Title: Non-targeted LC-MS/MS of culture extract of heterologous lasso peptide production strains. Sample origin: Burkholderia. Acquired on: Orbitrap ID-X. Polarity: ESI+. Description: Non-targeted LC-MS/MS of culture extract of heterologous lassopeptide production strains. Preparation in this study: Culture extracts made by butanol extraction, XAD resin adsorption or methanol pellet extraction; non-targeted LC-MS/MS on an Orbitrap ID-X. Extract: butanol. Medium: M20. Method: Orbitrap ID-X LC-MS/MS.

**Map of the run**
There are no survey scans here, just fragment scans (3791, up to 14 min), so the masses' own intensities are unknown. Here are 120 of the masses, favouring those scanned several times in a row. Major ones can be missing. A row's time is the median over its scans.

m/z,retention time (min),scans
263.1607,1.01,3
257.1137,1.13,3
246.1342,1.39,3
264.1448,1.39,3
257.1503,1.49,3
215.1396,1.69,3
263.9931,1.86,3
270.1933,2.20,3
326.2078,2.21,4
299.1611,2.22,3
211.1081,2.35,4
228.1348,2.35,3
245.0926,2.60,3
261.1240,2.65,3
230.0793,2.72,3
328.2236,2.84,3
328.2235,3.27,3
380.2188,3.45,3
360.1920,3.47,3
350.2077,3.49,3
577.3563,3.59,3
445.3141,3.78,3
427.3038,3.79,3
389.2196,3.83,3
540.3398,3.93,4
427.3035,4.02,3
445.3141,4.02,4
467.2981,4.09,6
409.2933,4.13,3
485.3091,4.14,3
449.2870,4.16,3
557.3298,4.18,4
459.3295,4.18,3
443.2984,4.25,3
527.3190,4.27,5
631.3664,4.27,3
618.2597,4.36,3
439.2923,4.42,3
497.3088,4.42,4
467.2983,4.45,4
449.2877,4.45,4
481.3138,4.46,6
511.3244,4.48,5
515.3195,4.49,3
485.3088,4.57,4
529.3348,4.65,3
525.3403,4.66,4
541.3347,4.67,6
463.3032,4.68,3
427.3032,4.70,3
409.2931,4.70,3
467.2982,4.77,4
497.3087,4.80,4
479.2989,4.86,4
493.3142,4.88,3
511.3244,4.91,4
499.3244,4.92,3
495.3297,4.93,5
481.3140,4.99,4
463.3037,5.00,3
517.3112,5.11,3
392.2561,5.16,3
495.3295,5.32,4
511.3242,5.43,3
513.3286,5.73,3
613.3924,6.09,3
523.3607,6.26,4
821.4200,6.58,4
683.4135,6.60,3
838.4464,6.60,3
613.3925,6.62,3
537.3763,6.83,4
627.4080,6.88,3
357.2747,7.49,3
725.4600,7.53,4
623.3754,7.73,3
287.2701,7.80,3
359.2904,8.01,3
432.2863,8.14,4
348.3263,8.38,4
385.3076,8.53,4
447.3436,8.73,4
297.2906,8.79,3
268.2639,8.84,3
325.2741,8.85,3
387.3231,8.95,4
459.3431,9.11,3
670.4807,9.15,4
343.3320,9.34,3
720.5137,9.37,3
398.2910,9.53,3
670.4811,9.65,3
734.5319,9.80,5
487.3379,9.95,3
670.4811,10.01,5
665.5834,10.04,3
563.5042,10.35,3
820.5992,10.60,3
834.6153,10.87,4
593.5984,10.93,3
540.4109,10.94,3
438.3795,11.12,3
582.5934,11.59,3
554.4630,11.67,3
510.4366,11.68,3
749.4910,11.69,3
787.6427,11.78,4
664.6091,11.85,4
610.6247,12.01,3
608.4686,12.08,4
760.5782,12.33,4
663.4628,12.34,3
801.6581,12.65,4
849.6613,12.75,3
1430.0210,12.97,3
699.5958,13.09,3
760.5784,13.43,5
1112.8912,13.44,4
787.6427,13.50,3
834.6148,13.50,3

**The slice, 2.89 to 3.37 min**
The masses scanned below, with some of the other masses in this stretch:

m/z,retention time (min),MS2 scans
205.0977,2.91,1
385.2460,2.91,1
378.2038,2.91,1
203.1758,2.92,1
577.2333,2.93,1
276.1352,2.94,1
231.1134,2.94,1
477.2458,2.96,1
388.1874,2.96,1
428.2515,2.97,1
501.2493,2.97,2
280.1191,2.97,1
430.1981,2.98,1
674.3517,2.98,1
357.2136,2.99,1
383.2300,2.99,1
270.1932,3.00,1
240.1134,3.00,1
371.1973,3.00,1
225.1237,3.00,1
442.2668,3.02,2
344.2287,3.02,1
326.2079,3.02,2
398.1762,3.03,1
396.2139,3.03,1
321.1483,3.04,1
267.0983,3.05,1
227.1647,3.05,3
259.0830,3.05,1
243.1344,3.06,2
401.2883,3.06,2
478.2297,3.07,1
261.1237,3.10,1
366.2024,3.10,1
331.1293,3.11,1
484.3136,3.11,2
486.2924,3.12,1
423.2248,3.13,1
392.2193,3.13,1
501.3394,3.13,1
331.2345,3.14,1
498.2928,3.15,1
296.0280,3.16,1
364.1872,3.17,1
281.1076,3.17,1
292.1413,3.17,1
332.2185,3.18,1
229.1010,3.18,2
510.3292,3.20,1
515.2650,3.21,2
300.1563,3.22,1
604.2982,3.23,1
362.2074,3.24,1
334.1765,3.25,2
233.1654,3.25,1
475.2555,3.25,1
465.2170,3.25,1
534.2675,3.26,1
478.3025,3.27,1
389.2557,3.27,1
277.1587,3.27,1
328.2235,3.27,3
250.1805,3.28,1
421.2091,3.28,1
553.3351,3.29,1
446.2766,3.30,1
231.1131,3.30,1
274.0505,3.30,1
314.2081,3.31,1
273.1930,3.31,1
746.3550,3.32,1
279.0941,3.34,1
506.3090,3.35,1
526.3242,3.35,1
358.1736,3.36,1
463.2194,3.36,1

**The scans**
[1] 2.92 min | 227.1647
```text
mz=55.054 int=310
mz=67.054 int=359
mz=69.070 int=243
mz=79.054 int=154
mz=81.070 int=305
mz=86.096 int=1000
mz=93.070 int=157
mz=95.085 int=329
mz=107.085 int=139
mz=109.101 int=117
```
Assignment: Fragments with one fitting formula: 109.101 C8H13+, 107.085 C8H11+, 95.085 C7H11+, 93.070 C7H9+, 81.070 C6H9+, 79.054 C6H7+, 69.070 C5H9+, 67.054 C5H7+, 55.054 C4H7+. Formula: undetermined. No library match.

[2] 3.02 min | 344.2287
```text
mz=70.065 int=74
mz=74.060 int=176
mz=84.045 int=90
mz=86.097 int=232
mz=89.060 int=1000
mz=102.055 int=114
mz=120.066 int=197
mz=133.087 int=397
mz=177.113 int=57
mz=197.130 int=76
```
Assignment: The ion is C14H34NO8+. Likely class: Organooxygen compounds.
Peak formulas, by exact mass: 177.113: C8H17O4+; 133.087: C6H13O3+; 89.060: C4H9O2+

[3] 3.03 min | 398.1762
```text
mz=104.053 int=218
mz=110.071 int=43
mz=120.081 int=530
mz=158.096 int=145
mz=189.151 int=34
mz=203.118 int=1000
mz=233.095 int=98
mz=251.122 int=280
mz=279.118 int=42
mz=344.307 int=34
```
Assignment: Best ion formula, uncertain: C18H28N3O5S+.
Peak formulas, by exact mass: 251.122: C13H19N2OS+; 203.118: C12H15N2O+; 158.096: C11H12N+; 120.081: C8H10N+; 110.071: C5H8N3+; 104.053: C4H10NS+
Candidates for C18H27N3O5S [M+H]+, with the chance of each: Met-Phe-Thr, CSCCC(N)C(=O)NC(Cc1ccccc1)C(=O)NC(C(=O)O)C(C)O: 0.08; CSCCC(NC(=O)C(N)Cc1ccccc1)C(=O)NC(CCO)C(=O)O (in silico): 0.07; something else: 0.85

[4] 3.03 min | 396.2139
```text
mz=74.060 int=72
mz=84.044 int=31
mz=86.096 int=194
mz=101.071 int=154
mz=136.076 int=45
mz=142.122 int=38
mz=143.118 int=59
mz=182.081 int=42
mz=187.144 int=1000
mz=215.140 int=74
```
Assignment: C19H30N3O6+; most likely C19H29N3O6 as [M+H]+. No structure assigned. Likely class: Polypeptides.
Peak formulas, by exact mass: 215.140: C10H19N2O3+; 187.144: C9H19N2O2+; 182.081: C9H12NO3+; 143.118: C7H15N2O+; 136.076: C8H10NO+; 101.071: C4H9N2O+; 86.096: C5H12N+; 74.060: C3H8NO+
Candidates for C19H29N3O6 [M+H]+, with the chance of each: Thr-Leu-Tyr, CC(C)CC(NC(=O)C(N)C(C)O)C(=O)NC(Cc1ccc(O)cc1)C(=O)O: 0.27; Thr-Ile-Tyr, CCC(C)C(NC(=O)C(N)C(C)O)C(=O)NC(Cc1ccc(O)cc1)C(=O)O: 0.11; something else: 0.62

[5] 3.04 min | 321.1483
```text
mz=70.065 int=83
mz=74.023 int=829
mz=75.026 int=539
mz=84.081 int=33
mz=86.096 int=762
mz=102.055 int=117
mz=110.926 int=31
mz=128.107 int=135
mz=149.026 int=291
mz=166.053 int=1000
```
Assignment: C13H25N2O5S+; most likely C13H24N2O5S as [M+H]+. No structure assigned. Likely class: Carboxylic acids and derivatives.
Peak formulas, by exact mass: 166.053: C5H12NO3S+; 149.026: C5H9O3S+; 128.107: C7H14NO+; 102.055: C4H8NO2+; 86.096: C5H12N+; 75.026: C3H7S+; 74.023: C2H4NO2+; 70.065: C4H8N+

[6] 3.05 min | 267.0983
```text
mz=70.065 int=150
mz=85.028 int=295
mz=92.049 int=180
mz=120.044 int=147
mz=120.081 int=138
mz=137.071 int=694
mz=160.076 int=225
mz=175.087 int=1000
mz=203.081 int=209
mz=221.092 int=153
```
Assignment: C12H15N2O5+; most likely C12H14N2O5 as [M+H]+. No structure assigned. Likely class: Carboxylic acids and derivatives.
Peak formulas, by exact mass: 221.092: C11H13N2O3+ loss of CH2O2; 203.081: C11H11N2O2+ loss of CH2O2 + H2O; 175.087: C10H11N2O+ loss of C2H4O4; 160.076: C10H10NO+; 137.071: C7H9N2O+; 120.081: C8H10N+; 120.044: C7H6NO+; 92.049: C6H6N+; 85.028: C4H5O2+; 70.065: C4H8N+

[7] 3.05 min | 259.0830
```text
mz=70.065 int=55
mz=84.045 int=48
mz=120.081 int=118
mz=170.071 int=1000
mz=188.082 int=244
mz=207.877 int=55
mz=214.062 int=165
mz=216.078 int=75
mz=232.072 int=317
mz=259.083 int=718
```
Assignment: C12H11N4O3+; most likely C12H10N4O3 as [M+H]+. No structure assigned. Likely class: Pteridines and derivatives.
Peak formulas, by exact mass: 259.083: precursor; 232.072: C11H10N3O3+ loss of HCN; 214.062: C11H8N3O2+ loss of CH3NO; 188.082: C10H10N3O+ loss of C2HNO2; 170.071: C10H8N3+ loss of C2H3NO3; 84.045: C4H6NO+

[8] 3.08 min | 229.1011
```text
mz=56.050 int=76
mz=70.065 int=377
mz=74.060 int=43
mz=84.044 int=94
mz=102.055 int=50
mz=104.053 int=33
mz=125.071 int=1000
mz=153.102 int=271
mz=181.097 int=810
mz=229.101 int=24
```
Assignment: The ion is C10H17N2O2S+.
Peak formulas, by exact mass: 229.101: precursor; 181.097: C9H13N2O2+ loss of CH4S; 153.102: C8H13N2O+ loss of C2H4OS; 125.071: C6H9N2O+; 102.055: C4H8NO2+; 84.044: C4H6NO+; 74.060: C3H8NO+; 70.065: C4H8N+; 56.050: C3H6N+

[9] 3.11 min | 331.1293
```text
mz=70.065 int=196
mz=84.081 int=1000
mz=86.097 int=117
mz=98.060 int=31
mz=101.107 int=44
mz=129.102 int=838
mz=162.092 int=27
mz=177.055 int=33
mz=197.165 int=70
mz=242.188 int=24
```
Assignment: Level 4: C17H18N2O5 | [M+H]+.
Peak formulas, by exact mass: 129.102: C6H13N2O+; 101.107: C5H13N2+; 86.097: C5H12N+; 84.081: C5H10N+; 70.065: C4H8N+

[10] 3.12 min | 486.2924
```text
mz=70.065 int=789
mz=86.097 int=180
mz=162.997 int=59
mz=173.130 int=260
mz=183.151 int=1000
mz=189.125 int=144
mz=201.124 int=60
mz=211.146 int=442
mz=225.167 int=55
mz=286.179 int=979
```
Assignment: Best ion formula, uncertain: C22H40N5O7+.

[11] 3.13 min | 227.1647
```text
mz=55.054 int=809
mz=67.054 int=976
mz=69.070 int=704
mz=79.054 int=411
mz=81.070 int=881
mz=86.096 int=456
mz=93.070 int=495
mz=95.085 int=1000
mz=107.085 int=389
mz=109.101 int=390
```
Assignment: Fragments with one fitting formula: 109.101 C8H13+, 107.085 C8H11+, 95.085 C7H11+, 93.070 C7H9+, 81.070 C6H9+, 79.054 C6H7+, 69.070 C5H9+, 67.054 C5H7+, 55.054 C4H7+. Formula: undetermined. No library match.

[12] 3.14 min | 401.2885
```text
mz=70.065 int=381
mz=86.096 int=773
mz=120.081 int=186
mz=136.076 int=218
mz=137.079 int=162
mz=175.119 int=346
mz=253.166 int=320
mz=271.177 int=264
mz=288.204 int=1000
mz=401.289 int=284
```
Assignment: [M+H]+ of C18H36N6O4; a weak lead is Ile-Arg-Leu, CCC(C)C(N)C(=O)NC(CCCN=C(N)N)C(=O)NC(CC(C)C)C(=O)O or something close to it. Likely class: Polypeptides.
Peak formulas, by exact mass: 401.289: precursor; 288.204: C12H26N5O3+; 271.177: C12H23N4O3+; 253.166: C12H21N4O2+; 175.119: C6H15N4O2+; 136.076: C8H10NO+; 120.081: C8H10N+; 86.096: C5H12N+; 70.065: C4H8N+

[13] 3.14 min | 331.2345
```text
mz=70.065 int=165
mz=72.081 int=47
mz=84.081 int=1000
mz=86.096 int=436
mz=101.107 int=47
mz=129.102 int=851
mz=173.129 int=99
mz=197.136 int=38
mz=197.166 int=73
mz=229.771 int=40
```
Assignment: [M+H]+ of C15H30N4O4; a weak lead is Lys-Ala-Leu, CC(C)CC(NC(=O)C(C)NC(=O)C(N)CCCCN)C(=O)O or something close to it. Likely class: Polypeptides.
Peak formulas, by exact mass: 197.166: C11H21N2O+; 173.129: C8H17N2O2+; 129.102: C6H13N2O+; 101.107: C5H13N2+; 86.096: C5H12N+; 84.081: C5H10N+; 72.081: C4H10N+; 70.065: C4H8N+

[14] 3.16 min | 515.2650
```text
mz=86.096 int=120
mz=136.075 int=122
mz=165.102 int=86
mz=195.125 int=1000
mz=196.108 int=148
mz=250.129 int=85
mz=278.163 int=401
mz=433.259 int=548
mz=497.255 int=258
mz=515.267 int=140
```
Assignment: Neutral losses: H2O to 497.255. Fragments with one fitting formula: 86.096 C5H12N+. Formula: undetermined. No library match.

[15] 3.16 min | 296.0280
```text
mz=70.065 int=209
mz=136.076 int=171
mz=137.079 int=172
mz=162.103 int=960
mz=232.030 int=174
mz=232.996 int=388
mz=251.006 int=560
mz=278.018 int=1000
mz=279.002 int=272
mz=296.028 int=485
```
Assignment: Neutral losses: NH3 to 279.002, H2O to 278.018, CH3NO to 251.006. Fragments with one fitting formula: 70.065 C4H8N+. Commonly read as 70.065 (proline immonium), though other structures fit. Formula: undetermined. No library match.

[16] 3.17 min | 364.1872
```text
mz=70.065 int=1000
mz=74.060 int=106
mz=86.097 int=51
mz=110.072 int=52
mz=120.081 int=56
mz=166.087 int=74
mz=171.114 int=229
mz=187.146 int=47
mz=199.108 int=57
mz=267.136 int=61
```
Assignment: Likely Pro-Thr-Phe, CC(O)C(NC(=O)C1CCCN1)C(=O)NC(Cc1ccccc1)C(=O)O or a close isomer (C18H25N3O5, [M+H]+).
Peak formulas, by exact mass: 199.108: C9H15N2O3+; 166.087: C9H12NO2+; 120.081: C8H10N+; 110.072: C5H8N3+; 86.097: C5H12N+; 74.060: C3H8NO+; 70.065: C4H8N+

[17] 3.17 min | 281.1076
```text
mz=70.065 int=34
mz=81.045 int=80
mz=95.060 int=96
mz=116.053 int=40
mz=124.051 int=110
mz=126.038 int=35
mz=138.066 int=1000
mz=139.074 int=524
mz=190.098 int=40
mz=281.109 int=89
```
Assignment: Ranked ion formulas (unconfirmed): C12H17N4O2S+, score 0.74. Top candidate: [M+H]+ of C12H16N4O2S. If C12H17N4O2S+: fragment formulas: 190.098 C10H12N3O+, 138.066 C6H8N3O+, 124.051 C5H6N3O+, 95.060 C5H7N2+, 81.045 C4H5N2+. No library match.

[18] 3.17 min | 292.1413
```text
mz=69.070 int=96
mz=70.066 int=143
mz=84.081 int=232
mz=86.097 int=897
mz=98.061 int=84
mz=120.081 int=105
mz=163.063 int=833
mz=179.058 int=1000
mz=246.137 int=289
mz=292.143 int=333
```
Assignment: Fragments with one fitting formula: 120.081 C8H10N+, 98.061 C5H8NO+, 86.097 C5H12N+, 84.081 C5H10N+, 70.066 C4H8N+, 69.070 C5H9+. Commonly read as 86.097 (leucine or isoleucine immonium), 84.081 (lysine or pipecolate immonium), though other structures fit. Formula: undetermined. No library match.

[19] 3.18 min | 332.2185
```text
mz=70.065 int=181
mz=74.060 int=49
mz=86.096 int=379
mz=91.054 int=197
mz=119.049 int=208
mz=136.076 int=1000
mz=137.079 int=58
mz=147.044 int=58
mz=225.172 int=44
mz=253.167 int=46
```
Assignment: Best ion formula, uncertain: C15H30N3O5+. Likely class: Carboxylic acids and derivatives.
Peak formulas, by exact mass: 147.044: C9H7O2+; 136.076: C8H10NO+; 119.049: C8H7O+; 91.054: C7H7+; 86.096: C5H12N+; 74.060: C3H8NO+; 70.065: C4H8N+
Candidates for C15H29N3O5 [M+H]+, with the chance of each: Marimastat, CNC(=O)C(NC(=O)C(CC(C)C)C(O)C(=O)NO)C(C)(C)C: 0.25; Ile-Ser-Ile, CCC(C)C(N)C(=O)NC(CO)C(=O)NC(C(=O)O)C(C)CC: 0.04; Leu-Ser-Ile, CCC(C)C(NC(=O)C(CO)NC(=O)C(N)CC(C)C)C(=O)O: 0.04; something else: 0.67

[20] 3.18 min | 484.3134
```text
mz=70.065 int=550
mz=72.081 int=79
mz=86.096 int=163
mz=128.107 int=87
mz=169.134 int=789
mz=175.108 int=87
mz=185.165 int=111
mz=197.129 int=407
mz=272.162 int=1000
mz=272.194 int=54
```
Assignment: C23H42N5O6+; most likely C23H41N5O6 as [M+H]+. No structure assigned. Likely class: Polypeptides.
Peak formulas, by exact mass: 197.129: C10H17N2O2+; 185.165: C10H21N2O+; 175.108: C7H15N2O3+; 169.134: C9H17N2O+; 128.107: C7H14NO+; 86.096: C5H12N+; 72.081: C4H10N+; 70.065: C4H8N+

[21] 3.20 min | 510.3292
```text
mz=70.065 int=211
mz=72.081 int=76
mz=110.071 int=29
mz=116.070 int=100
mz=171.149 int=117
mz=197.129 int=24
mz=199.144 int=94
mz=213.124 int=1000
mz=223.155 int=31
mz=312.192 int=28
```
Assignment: [M+H]+ of C25H43N5O6; a weak lead is CC(C)C(N)C(=O)NC(C(=O)NC(C(=O)N1CCCC1C(=O)N1CCCC1C(=O)O)C(C)C)C(C)C or something close to it. Likely class: Polypeptides.
Peak formulas, by exact mass: 213.124: C10H17N2O3+; 199.144: C10H19N2O2+; 171.149: C9H19N2O+; 116.070: C5H10NO2+; 72.081: C4H10N+; 70.065: C4H8N+

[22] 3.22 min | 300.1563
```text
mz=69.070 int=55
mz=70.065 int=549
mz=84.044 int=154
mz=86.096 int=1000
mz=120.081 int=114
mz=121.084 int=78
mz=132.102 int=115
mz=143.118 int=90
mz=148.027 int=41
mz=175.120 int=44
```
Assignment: C13H22N3O5+; most likely C13H21N3O5 as [M+H]+. No structure assigned. This scan alone may not settle the call.
Peak formulas, by exact mass: 143.118: C7H15N2O+; 132.102: C6H14NO2+; 120.081: C8H10N+; 86.096: C5H12N+; 84.044: C4H6NO+; 70.065: C4H8N+; 69.070: C5H9+

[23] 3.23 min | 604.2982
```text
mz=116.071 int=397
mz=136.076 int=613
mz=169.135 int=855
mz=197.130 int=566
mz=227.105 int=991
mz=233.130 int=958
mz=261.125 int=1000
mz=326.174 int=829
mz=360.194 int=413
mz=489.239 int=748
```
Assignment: Likely beta-casochemotide-1, CC(C)C(NC(=O)C1CCCN1C(=O)C(N)Cc1ccc(O)cc1)C(=O)NC(CCC(=O)O)C(=O)N1CCCC1C(=O)O or a close isomer (C29H41N5O9, [M+H]+). Likely class: Polypeptides.
Peak formulas, by exact mass: 489.239: C27H31N5O4+•; 261.125: C17H15N3+•; 227.105: C13H13N3O+•; 136.076: C8H10NO+; 116.071: C5H10NO2+

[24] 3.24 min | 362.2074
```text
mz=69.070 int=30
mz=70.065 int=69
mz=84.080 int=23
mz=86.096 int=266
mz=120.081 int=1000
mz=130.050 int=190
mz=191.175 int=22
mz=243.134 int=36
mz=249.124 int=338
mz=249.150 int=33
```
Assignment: Best ion formula, uncertain: C19H28N3O4+.
Peak formulas, by exact mass: 249.124: C13H17N2O3+; 130.050: C5H8NO3+; 120.081: C8H10N+; 86.096: C5H12N+; 70.065: C4H8N+

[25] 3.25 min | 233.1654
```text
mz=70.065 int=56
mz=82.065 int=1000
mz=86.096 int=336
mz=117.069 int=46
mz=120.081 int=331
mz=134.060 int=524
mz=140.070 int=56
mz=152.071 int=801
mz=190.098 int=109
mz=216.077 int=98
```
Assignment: Best ion formula, uncertain: C14H21N2O+.
Peak formulas, by exact mass: 134.060: C8H8NO+ loss of C6H13N; 120.081: C8H10N+; 86.096: C5H12N+; 82.065: C5H8N+; 70.065: C4H8N+

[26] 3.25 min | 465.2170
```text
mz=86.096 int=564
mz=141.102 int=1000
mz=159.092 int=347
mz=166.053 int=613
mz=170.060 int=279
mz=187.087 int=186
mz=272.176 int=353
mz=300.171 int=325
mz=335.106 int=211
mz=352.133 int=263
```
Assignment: C22H33N4O5S+; most likely C22H32N4O5S as [M+H]+. No structure assigned. Likely class: Polypeptides.
Peak formulas, by exact mass: 352.133: C16H22N3O4S+; 335.106: C16H19N2O4S+; 300.171: C17H22N3O2+; 272.176: C16H22N3O+; 187.087: C11H11N2O+; 166.053: C5H12NO3S+; 159.092: C10H11N2+; 141.102: C7H13N2O+; 86.096: C5H12N+
Candidates for C22H32N4O5S [M+H]+, with the chance of each: CCC(C)C(N)C(=O)NC(Cc1c[nH]c2ccccc12)C(=O)NC(CCS(C)=O)C(=O)O (in silico): 0.18; something else: 0.82

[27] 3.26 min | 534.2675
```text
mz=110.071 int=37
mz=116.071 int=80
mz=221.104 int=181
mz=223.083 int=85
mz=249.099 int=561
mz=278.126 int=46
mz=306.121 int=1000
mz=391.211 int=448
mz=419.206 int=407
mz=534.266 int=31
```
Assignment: C24H36N7O7+; most likely C24H35N7O7 as [M+H]+. No structure assigned. Likely class: Polypeptides.
Peak formulas, by exact mass: 534.266: precursor; 249.099: C11H13N4O3+; 223.083: C9H11N4O3+; 221.104: C10H13N4O2+; 116.071: C5H10NO2+
Candidates for C24H35N7O7 [M+H]+, with the chance of each: CCC(C)C(NC(=O)CNC(=O)C(Cc1cnc[nH]1)NC(=O)C1CCC(=O)N1)C(=O)N1CCCC1C(=O)O (in silico): 0.07; CC(C)CC(NC(=O)CNC(=O)C(Cc1cnc[nH]1)NC(=O)C1CCC(=O)N1)C(=O)N1CCCC1C(=O)O (in silico): 0.03; something else: 0.90

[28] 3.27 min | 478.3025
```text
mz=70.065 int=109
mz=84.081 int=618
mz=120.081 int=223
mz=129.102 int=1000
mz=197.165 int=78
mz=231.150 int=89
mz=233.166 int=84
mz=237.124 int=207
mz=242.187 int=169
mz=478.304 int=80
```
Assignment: C24H40N5O5+; most likely C24H39N5O5 as [M+H]+. No structure assigned. Likely class: Polypeptides.
Peak formulas, by exact mass: 478.304: precursor; 242.187: C12H24N3O2+; 237.124: C12H17N2O3+; 233.166: C14H21N2O+; 231.150: C14H19N2O+; 197.165: C11H21N2O+; 129.102: C6H13N2O+; 120.081: C8H10N+; 84.081: C5H10N+; 70.065: C4H8N+

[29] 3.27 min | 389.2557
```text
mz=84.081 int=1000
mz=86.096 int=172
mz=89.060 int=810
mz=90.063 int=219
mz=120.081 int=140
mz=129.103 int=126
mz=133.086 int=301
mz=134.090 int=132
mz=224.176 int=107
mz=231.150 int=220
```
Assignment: Best ion formula, uncertain: C21H33N4O3+. This ion alone may not settle the call.
Peak formulas, by exact mass: 231.150: C14H19N2O+; 224.176: C12H22N3O+; 129.103: C6H13N2O+; 120.081: C8H10N+; 86.096: C5H12N+; 84.081: C5H10N+

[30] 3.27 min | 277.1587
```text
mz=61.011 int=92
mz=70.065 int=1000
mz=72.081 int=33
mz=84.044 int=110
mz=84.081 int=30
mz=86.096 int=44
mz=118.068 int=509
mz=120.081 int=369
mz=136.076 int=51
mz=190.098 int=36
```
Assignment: C12H25N2O3S+; most likely C12H24N2O3S as [M+H]+. No structure assigned. Likely class: Carboxylic acids and derivatives.
Peak formulas, by exact mass: 136.076: C8H10NO+; 120.081: C8H10N+; 118.068: C5H12NS+; 86.096: C5H12N+; 84.044: C4H6NO+; 70.065: C4H8N+; 61.011: C2H5S+

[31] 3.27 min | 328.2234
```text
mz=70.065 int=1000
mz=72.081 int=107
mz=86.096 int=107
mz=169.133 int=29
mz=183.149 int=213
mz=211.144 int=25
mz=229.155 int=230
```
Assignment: [M+H]+ of C16H29N3O4; a weak lead is Diprotin B, CC(C)CC(NC(=O)C1CCCN1C(=O)C(N)C(C)C)C(=O)O or something close to it. Likely class: Carboxylic acids and derivatives.
Peak formulas, by exact mass: 229.155: C11H21N2O3+ loss of C5H9NO; 183.149: C10H19N2O+; 86.096: C5H12N+; 72.081: C4H10N+; 70.065: C4H8N+
Candidates for C16H29N3O4 [M+H]+, with the chance of each: Diprotin B, CC(C)CC(NC(=O)C1CCCN1C(=O)C(N)C(C)C)C(=O)O: 0.30; CCC(C)C(NC(=O)C1CCCN1C(=O)C(N)C(C)C)C(=O)O: 0.11; something else: 0.59

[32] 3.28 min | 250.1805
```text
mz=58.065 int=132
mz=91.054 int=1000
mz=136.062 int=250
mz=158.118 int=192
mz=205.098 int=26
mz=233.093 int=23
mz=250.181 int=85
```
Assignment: C15H24NO2+; most likely C15H24NO2 as [M]+. No structure assigned. Likely class: Benzene and substituted derivatives.
Peak formulas, by exact mass: 250.181: precursor; 158.118: C8H16NO2+ loss of C7H8; 91.054: C7H7+; 58.065: C3H8N+
Candidates for C15H24NO2 [M]+, with the chance of each: C[N+](C)(CCCCCC(=O)O)Cc1ccccc1 (in silico): 0.23; something else: 0.77

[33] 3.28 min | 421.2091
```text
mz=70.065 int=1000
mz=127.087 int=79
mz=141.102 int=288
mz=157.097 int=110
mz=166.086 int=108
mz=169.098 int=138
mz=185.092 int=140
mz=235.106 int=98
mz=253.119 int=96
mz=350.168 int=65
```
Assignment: C20H29N4O6+; most likely C20H28N4O6 as [M+H]+. No structure assigned. Likely class: Polypeptides.
Peak formulas, by exact mass: 253.119: C12H17N2O4+; 185.092: C8H13N2O3+; 169.098: C8H13N2O2+; 166.086: C9H12NO2+; 157.097: C7H13N2O2+; 141.102: C7H13N2O+; 127.087: C6H11N2O+; 70.065: C4H8N+
Candidates for C20H28N4O6 [M+H]+, with the chance of each: CC(N)C(=O)N1CCCC1C(=O)NC(CO)C(=O)NC(Cc1ccccc1)C(=O)O (in silico): 0.22; something else: 0.78

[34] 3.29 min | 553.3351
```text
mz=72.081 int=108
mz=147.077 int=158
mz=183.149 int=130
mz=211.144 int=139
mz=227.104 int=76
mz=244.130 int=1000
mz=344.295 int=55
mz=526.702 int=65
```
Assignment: [M+H]+ of C26H44N6O7; a weak lead is CC(C)CC(N)C(=O)N1CCCC1C(=O)NC(C(=O)N1CCCC1C(=O)NC(CCC(N)=O)C(=O)O)C(C)C or something close to it.
Peak formulas, by exact mass: 344.295: C23H38NO+; 227.104: C11H11N6+; 211.144: C11H19N2O2+; 183.149: C10H19N2O+; 147.077: C5H11N2O3+; 72.081: C4H10N+

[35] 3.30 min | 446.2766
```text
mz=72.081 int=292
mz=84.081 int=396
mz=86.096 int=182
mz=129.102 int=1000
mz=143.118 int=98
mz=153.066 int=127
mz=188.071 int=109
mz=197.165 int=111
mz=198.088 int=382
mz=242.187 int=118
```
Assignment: Fragments with one fitting formula: 153.066 C7H9N2O2+, 143.118 C7H15N2O+, 129.102 C6H13N2O+, 86.096 C5H12N+, 84.081 C5H10N+, 72.081 C4H10N+. Commonly read as 86.096 (leucine or isoleucine immonium), 84.081 (lysine or pipecolate immonium), though other structures fit. Ranked ion formulas (unconfirmed): C23H36N5O4+, score 0.10. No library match.

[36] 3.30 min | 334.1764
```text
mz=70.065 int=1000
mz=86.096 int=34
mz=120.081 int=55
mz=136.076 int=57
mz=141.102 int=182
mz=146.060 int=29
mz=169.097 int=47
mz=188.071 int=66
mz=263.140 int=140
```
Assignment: Likely Ala-Pro-Phe, CC(N)C(=O)N1CCCC1C(=O)NC(Cc1ccccc1)C(=O)O or a close isomer (C17H23N3O4, [M+H]+). Likely class: Polypeptides.
Peak formulas, by exact mass: 263.140: C14H19N2O3+ loss of C3H5NO; 188.071: C11H10NO2+; 169.097: C8H13N2O2+; 141.102: C7H13N2O+; 136.076: C8H10NO+; 120.081: C8H10N+; 70.065: C4H8N+

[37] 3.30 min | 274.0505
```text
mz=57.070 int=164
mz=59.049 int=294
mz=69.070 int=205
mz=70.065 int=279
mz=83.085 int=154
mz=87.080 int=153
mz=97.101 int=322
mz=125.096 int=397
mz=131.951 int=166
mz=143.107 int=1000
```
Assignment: Fragments with one fitting formula: 87.080 C5H11O+, 83.085 C6H11+, 70.065 C4H8N+, 69.070 C5H9+, 59.049 C3H7O+, 57.070 C4H9+. Commonly read as 70.065 (proline immonium), though other structures fit. Formula: undetermined. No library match.

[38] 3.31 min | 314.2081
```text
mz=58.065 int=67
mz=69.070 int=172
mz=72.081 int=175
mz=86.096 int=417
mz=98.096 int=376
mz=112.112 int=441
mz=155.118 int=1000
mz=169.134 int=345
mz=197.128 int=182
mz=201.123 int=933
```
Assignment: C15H28N3O4+; most likely C15H27N3O4 as [M+H]+. No structure assigned. Likely class: Carboxylic acids and derivatives.
Peak formulas, by exact mass: 201.123: C9H17N2O3+; 197.128: C10H17N2O2+; 169.134: C9H17N2O+; 155.118: C8H15N2O+; 112.112: C7H14N+; 98.096: C6H12N+; 86.096: C5H12N+; 72.081: C4H10N+; 69.070: C5H9+; 58.065: C3H8N+

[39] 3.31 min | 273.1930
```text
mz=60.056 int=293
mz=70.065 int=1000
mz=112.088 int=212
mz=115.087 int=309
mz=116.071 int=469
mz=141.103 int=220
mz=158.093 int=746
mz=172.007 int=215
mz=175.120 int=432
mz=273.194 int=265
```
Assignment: Tentative: Arg-C6:0 (C12H24N4O3, [M+H]+), CCCCCC(=O)NC(CCCNC(=N)N)C(=O)O, or a close isomer.
Peak formulas, by exact mass: 273.194: precursor; 116.071: C5H10NO2+; 115.087: C5H11N2O+; 112.088: C5H10N3+; 70.065: C4H8N+

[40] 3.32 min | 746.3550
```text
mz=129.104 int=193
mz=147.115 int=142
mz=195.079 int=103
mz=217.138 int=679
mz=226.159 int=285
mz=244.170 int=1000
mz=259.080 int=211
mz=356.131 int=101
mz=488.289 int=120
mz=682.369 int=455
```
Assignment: C35H52N7O9S+; most likely C35H51N7O9S as [M+H]+. No structure assigned. Likely class: Polypeptides.
Peak formulas, by exact mass: 682.369: C35H50N6O8+•; 244.170: C16H22NO+; 226.159: C16H20N+; 217.138: C10H21N2OS+; 195.079: C6H15N2O3S+
Candidates for C35H51N7O9S [M+H]+, with the chance of each: CS(=O)CCC(NC(=O)C1CCC(=O)N1)C(=O)N1CCCC1C(=O)NC(Cc1ccccc1)C(=O)N1CCCC1C(=O)NC(CCCCN)C(=O)O (in silico): 0.20; something else: 0.80

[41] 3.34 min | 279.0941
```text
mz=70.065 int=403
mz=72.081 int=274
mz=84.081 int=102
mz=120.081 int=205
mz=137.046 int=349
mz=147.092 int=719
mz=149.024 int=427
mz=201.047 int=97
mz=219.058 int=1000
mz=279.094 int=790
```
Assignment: Fragments with one fitting formula: 147.092 C9H11N2+, 120.081 C8H10N+, 84.081 C5H10N+, 72.081 C4H10N+, 70.065 C4H8N+. Commonly read as 120.081 (phenylalanine immonium), 70.065 (proline immonium), though other structures fit. Formula: undetermined. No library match.

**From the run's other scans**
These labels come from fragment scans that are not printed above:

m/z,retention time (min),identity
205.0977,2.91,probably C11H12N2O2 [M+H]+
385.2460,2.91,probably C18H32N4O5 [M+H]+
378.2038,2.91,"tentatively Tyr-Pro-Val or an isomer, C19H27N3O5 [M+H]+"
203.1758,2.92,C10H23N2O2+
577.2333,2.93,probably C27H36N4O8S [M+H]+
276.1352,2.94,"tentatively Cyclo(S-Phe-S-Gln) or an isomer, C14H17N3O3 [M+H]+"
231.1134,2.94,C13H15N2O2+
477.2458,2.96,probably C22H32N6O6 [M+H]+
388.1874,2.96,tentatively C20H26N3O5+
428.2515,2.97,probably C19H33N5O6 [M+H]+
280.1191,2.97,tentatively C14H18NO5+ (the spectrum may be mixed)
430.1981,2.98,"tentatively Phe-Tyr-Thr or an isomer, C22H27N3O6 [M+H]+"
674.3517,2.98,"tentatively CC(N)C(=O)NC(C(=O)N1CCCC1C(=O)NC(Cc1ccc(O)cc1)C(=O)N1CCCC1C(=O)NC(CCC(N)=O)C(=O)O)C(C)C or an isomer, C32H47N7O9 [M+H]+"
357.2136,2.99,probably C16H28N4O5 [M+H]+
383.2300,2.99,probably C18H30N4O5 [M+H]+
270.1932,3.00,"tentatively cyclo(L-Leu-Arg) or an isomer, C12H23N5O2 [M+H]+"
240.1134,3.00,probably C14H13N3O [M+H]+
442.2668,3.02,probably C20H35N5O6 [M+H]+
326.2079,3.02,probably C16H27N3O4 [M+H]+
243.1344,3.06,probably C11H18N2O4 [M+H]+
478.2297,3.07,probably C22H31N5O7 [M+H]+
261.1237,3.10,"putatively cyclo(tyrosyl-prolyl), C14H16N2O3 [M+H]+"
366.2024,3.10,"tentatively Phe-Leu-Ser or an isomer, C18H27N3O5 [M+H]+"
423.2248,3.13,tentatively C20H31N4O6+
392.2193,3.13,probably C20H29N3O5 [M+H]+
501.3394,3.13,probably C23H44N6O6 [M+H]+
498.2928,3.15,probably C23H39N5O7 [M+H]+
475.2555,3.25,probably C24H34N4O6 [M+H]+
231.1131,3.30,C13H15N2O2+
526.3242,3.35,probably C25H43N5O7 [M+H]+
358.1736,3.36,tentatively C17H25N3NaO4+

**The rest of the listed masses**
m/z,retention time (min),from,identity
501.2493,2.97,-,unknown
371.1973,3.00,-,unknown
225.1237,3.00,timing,probably [M+H-H2O]+ of the molecule that gives 243.1344 (C11H18N2O4)
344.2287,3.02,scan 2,C14H34NO8+
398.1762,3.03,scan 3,tentatively C18H28N3O5S+
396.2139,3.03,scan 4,probably C19H29N3O6 [M+H]+
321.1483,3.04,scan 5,probably C13H24N2O5S [M+H]+
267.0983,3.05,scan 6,probably C12H14N2O5 [M+H]+
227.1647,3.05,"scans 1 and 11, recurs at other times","unknown (perhaps background, or a peak's tail)"
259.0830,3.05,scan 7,probably C12H10N4O3 [M+H]+
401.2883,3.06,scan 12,"tentatively Ile-Arg-Leu or an isomer, C18H36N6O4 [M+H]+"
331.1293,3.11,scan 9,probably C17H18N2O5 [M+H]+
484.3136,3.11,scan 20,probably C23H41N5O6 [M+H]+
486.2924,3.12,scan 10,tentatively C22H40N5O7+
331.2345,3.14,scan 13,"tentatively Lys-Ala-Leu or an isomer, C15H30N4O4 [M+H]+"
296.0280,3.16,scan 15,unknown
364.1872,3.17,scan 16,"likely Pro-Thr-Phe or an isomer, C18H25N3O5 [M+H]+"
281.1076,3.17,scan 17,unknown
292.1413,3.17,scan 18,unknown
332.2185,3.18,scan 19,tentatively C15H30N3O5+
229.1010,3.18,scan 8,C10H17N2O2S+
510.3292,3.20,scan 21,"tentatively CC(C)C(N)C(=O)NC(C(=O)NC(C(=O)N1CCCC1C(=O)N1CCCC1C(=O)O)C(C)C)C(C)C or an isomer, C25H43N5O6 [M+H]+"
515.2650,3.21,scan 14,unknown
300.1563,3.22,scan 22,probably C13H21N3O5 [M+H]+
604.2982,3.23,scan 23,"likely beta-casochemotide-1 or an isomer, C29H41N5O9 [M+H]+"
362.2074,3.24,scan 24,tentatively C19H28N3O4+
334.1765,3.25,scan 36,"likely Ala-Pro-Phe or an isomer, C17H23N3O4 [M+H]+"
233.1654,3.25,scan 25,tentatively C14H21N2O+
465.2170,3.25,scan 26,probably C22H32N4O5S [M+H]+
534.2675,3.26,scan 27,probably C24H35N7O7 [M+H]+
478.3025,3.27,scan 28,probably C24H39N5O5 [M+H]+
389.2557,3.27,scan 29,tentatively C21H33N4O3+
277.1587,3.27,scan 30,probably C12H24N2O3S [M+H]+
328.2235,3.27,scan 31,"tentatively Diprotin B or an isomer, C16H29N3O4 [M+H]+"
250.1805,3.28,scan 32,probably C15H24NO2 [M]+
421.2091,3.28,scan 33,probably C20H28N4O6 [M+H]+
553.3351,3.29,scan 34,"tentatively CC(C)CC(N)C(=O)N1CCCC1C(=O)NC(C(=O)N1CCCC1C(=O)NC(CCC(N)=O)C(=O)O)C(C)C or an isomer, C26H44N6O7 [M+H]+"
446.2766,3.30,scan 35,unknown
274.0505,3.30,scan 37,unknown
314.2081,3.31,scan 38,probably C15H27N3O4 [M+H]+
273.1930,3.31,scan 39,"tentatively Arg-C6:0 or an isomer, C12H24N4O3 [M+H]+"
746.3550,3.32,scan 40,probably C35H51N7O9S [M+H]+
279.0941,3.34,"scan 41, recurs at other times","unknown (perhaps background, or a peak's tail)"
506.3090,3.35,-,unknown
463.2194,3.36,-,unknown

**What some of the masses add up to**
- At 3.06 min, 2 masses probably come from one molecule, C11H18N2O4: 243.1344 [M+H]+ and 225.1237 [M+H-H2O]+.